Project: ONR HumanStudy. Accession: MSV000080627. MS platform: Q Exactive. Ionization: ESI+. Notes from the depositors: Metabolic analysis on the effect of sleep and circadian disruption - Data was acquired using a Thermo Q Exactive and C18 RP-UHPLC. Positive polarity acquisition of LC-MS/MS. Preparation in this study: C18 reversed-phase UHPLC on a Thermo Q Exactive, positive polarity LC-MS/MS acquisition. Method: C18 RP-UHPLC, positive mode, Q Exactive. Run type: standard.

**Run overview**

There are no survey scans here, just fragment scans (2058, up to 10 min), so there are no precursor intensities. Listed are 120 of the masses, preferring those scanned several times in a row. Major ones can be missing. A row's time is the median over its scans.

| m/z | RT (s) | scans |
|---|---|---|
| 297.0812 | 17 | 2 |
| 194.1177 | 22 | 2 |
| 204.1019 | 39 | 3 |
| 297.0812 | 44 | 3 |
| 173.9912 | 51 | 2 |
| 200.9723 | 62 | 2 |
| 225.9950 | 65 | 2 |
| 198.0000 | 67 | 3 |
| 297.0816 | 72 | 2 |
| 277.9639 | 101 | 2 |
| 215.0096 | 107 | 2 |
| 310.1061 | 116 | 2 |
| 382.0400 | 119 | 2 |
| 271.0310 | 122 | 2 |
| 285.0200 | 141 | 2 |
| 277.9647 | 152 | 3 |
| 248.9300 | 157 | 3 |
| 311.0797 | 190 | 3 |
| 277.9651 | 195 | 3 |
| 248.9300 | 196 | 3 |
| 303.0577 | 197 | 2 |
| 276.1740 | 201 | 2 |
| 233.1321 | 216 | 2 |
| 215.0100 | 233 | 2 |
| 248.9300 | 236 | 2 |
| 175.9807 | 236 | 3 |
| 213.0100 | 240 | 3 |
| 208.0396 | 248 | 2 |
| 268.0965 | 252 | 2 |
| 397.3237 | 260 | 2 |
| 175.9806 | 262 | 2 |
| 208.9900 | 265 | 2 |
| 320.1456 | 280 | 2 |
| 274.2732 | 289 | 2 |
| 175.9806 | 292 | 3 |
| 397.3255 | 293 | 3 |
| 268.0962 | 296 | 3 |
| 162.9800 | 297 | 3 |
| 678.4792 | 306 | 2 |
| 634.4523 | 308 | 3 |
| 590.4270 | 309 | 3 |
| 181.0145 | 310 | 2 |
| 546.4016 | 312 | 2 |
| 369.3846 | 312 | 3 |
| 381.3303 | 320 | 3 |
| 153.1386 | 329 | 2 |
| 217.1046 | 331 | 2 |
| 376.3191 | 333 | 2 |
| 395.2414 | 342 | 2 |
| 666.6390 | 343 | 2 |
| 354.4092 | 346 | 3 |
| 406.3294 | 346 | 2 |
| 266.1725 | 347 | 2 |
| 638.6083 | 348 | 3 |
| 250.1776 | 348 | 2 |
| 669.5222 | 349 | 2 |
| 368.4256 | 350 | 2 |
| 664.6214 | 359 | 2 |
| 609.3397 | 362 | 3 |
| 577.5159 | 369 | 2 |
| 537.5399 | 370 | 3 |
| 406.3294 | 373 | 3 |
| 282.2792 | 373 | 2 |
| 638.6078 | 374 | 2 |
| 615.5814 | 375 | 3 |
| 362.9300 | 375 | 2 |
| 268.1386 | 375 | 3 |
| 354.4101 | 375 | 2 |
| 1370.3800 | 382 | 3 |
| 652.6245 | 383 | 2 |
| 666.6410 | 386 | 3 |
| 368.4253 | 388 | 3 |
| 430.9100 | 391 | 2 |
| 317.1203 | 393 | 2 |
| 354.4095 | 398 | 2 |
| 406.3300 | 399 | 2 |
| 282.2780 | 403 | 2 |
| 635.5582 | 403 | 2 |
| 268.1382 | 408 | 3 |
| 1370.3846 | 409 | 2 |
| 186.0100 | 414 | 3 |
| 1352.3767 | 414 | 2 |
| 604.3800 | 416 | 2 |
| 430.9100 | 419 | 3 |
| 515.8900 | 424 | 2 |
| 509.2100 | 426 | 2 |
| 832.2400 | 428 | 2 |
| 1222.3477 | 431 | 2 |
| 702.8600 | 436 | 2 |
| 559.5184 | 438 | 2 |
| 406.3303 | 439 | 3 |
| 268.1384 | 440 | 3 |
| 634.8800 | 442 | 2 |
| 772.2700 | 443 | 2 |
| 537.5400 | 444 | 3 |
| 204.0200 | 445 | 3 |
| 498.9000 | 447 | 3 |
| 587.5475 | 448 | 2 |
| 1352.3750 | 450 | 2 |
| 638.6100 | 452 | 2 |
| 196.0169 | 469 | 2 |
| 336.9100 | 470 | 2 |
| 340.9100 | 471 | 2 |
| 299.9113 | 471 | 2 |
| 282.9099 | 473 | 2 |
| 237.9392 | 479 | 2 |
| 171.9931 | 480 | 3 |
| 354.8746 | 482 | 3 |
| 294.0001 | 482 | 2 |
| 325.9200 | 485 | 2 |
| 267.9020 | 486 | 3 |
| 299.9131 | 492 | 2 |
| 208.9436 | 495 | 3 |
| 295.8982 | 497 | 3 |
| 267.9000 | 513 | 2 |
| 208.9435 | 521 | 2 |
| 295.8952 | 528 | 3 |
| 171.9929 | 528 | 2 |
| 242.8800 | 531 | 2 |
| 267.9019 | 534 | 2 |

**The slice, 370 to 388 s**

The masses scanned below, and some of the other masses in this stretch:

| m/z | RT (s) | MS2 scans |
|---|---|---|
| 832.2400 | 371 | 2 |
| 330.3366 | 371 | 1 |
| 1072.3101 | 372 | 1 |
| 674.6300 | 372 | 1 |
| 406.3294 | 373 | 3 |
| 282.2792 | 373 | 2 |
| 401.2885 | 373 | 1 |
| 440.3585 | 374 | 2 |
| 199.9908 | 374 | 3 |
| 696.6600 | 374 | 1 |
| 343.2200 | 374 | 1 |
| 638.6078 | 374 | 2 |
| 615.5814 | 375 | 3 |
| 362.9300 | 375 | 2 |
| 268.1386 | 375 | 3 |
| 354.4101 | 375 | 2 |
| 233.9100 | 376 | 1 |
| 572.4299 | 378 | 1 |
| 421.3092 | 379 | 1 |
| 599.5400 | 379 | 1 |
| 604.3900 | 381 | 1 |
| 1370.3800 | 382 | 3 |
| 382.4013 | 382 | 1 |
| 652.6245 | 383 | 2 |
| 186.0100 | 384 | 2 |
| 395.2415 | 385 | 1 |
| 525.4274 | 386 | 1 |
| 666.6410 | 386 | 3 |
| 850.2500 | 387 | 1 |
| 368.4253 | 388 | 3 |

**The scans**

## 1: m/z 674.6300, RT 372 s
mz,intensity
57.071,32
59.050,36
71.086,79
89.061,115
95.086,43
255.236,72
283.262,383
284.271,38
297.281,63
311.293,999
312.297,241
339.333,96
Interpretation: Candidate ion formulas, none certain: C40H84NO6+ 0.47. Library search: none.

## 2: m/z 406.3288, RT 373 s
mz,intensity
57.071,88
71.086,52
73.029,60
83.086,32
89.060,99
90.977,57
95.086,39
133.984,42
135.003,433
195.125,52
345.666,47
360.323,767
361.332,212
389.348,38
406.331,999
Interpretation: Ion formula probably C23H45NNaO3+. This ion alone may not settle the call.
Annotated peaks:
406.331: C23H45NNaO3+ precursor
360.323: C22H43NNaO+
95.086: C7H11+
83.086: C6H11+
73.029: C3H5O2+
71.086: C5H11+
57.071: C4H9+

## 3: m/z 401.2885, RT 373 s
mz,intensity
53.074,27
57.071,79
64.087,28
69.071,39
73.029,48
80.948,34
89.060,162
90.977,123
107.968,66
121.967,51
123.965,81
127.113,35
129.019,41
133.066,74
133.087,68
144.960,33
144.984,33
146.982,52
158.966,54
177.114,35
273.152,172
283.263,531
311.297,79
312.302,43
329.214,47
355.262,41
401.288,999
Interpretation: C20H42NaO6+; most likely C20H42O6 as [M+Na]+. No structure assigned. Likely class: Organooxygen compounds. This ion alone may not settle the call.
Annotated peaks:
401.288: C20H42NaO6+ precursor
283.263: C18H35O2+
133.087: C6H13O3+
89.060: C4H9O2+
73.029: C3H5O2+
69.071: C5H9+
57.071: C4H9+

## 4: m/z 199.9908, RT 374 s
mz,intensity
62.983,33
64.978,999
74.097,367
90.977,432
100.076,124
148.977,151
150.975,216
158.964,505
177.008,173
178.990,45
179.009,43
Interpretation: Likely inorganic or metal-containing ion.

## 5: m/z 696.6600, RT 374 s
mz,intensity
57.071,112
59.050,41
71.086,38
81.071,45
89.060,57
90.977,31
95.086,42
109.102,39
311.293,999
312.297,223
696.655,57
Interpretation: Candidate ion formulas, none certain: C47H86NO2+ 0.47. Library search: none.

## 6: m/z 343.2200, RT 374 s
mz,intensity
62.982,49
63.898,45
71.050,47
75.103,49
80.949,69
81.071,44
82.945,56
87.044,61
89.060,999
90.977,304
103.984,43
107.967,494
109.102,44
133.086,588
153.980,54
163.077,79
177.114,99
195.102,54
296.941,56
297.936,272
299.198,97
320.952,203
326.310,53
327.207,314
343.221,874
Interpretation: Formula: undetermined. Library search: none.

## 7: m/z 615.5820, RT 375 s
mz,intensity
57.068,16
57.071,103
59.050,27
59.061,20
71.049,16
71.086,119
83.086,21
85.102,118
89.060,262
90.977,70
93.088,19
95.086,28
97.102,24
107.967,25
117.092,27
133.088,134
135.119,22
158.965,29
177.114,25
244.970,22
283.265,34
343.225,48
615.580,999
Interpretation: Tentatively CCCCCCCCCCCCCCCCCC(=O)NCCNC(=O)CCCCCCCCCCCCCCCCC or a related isomer (C38H76N2O2, [M+Na]+). This ion alone may not settle the call.
Annotated peaks:
615.580: C38H76N2NaO2+ precursor
283.265: C18H35O2+
117.092: C6H13O2+
97.102: C7H13+
95.086: C7H11+
85.102: C6H13+
83.086: C6H11+
71.086: C5H11+
71.049: C4H7O+
59.061: C2H7N2+
59.050: C3H7O+
57.071: C4H9+

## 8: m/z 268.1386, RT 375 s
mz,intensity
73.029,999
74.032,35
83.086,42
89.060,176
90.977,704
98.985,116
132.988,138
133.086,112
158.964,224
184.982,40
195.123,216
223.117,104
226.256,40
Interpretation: Ion formula probably C10H22NO7+. This scan alone may not settle the call.
Annotated peaks:
223.117: C9H19O6+
195.123: C8H19O5+
133.086: C6H13O3+
89.060: C4H9O2+
83.086: C6H11+
73.029: C3H5O2+

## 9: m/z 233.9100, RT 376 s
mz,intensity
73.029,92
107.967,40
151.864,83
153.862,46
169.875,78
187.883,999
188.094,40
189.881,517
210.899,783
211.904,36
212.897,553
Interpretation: Likely inorganic or metal-containing ion.

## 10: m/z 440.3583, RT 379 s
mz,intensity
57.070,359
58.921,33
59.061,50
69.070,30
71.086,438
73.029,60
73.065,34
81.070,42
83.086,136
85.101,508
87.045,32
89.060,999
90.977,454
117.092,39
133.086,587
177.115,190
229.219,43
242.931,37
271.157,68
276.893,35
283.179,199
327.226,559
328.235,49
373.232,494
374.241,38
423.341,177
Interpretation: C22H50NO7+; most likely C22H46O7 as [M+NH4]+. No structure assigned. Likely class: Organooxygen compounds.
Annotated peaks:
177.115: C11H15NO+•
133.086: C6H13O3+
89.060: C4H9O2+
85.101: C6H13+
83.086: C6H11+
81.070: C6H9+
73.029: C3H5O2+
71.086: C5H11+
57.070: C4H9+
Candidates for C22H46O7 [M+NH4]+, with the chance of each:
CCCCCCCCCCOCCOCCOCCOCCOCCOCCO (0.30)
CC(C)CCCCCCCOCCOCCOCCOCCOCCOCCO (0.04)
not listed (0.66)

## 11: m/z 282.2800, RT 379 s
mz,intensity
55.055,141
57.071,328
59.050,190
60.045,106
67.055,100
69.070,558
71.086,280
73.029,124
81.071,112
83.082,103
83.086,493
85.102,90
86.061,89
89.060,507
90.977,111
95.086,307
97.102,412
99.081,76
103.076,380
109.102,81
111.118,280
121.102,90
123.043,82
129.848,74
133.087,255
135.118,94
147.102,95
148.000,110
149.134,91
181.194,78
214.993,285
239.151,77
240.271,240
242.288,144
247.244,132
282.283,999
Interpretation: Neutral losses: H2O + NH3 to 247.244, C2H2O to 240.271. Formula: undetermined. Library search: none.

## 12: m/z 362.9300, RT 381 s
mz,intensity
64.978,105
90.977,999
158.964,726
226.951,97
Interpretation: Likely salt cluster ion.

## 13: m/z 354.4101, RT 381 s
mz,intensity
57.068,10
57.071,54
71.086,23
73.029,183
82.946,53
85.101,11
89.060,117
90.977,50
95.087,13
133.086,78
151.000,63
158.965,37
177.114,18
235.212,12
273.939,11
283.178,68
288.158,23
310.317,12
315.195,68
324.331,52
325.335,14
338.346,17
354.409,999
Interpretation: Formula: undetermined. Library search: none.

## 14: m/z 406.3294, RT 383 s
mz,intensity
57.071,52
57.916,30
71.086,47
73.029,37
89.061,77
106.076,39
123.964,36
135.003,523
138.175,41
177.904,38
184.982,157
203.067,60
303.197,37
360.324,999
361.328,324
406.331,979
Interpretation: Ion formula probably C23H45NNaO3+. This ion alone may not settle the call.

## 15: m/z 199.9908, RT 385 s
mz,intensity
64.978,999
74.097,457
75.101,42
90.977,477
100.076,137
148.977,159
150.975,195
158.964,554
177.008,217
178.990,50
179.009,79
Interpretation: Likely inorganic or metal-containing ion.

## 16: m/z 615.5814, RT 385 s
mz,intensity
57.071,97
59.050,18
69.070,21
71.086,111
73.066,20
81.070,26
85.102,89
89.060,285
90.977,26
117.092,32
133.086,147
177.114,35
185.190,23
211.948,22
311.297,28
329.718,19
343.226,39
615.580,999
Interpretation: Tentatively CCCCCCCCCCCCCCCCCC(=O)NCCNC(=O)CCCCCCCCCCCCCCCCC or a related isomer (C38H76N2O2, [M+Na]+). This ion alone may not settle the call.
Annotated peaks:
615.580: C38H76N2NaO2+ precursor
185.190: C12H25O+
117.092: C6H13O2+
85.102: C6H13+
81.070: C6H9+
73.066: C4H9O+
71.086: C5H11+
69.070: C5H9+
59.050: C3H7O+
57.071: C4H9+

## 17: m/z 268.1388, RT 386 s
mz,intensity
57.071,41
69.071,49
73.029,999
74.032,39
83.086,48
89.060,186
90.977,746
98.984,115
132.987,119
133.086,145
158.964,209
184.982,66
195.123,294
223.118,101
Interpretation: Ion formula probably C10H22NO7+. This scan alone may not settle the call.
Annotated peaks:
223.118: C9H19O6+
195.123: C8H19O5+
133.086: C6H13O3+
89.060: C4H9O2+
83.086: C6H11+
73.029: C3H5O2+
69.071: C5H9+
57.071: C4H9+

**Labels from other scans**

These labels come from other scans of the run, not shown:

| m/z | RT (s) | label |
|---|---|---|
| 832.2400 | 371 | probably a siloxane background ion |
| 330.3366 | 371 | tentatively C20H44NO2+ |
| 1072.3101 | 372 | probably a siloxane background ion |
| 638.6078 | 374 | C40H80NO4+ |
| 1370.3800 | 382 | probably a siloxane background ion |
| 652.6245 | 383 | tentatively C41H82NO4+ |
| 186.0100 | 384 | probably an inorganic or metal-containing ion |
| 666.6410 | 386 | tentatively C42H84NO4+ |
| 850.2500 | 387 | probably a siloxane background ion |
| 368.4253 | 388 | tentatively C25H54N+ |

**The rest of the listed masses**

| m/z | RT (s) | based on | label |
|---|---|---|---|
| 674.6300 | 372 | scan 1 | unknown |
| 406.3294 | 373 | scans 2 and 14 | tentatively C23H45NNaO3+ |
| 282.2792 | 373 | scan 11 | unknown |
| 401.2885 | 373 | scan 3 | probably C20H42O6 [M+Na]+ |
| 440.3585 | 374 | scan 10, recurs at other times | probably C22H46O7 [M+NH4]+ (perhaps background, or a peak's tail) |
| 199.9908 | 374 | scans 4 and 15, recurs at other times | probably an inorganic or metal-containing ion (perhaps background, or a peak's tail) |
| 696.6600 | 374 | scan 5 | unknown |
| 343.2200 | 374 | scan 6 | unknown |
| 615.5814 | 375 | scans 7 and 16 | tentatively CCCCCCCCCCCCCCCCCC(=O)NCCNC(=O)CCCCCCCCCCCCCCCCC or an isomer, C38H76N2O2 [M+Na]+, usually a lab contaminant |
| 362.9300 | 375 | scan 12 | probably a salt cluster ion |
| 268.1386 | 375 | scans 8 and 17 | tentatively C10H22NO7+ |
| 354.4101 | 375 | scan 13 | unknown |
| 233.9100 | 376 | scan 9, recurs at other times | probably an inorganic or metal-containing ion (perhaps background, or a peak's tail) |
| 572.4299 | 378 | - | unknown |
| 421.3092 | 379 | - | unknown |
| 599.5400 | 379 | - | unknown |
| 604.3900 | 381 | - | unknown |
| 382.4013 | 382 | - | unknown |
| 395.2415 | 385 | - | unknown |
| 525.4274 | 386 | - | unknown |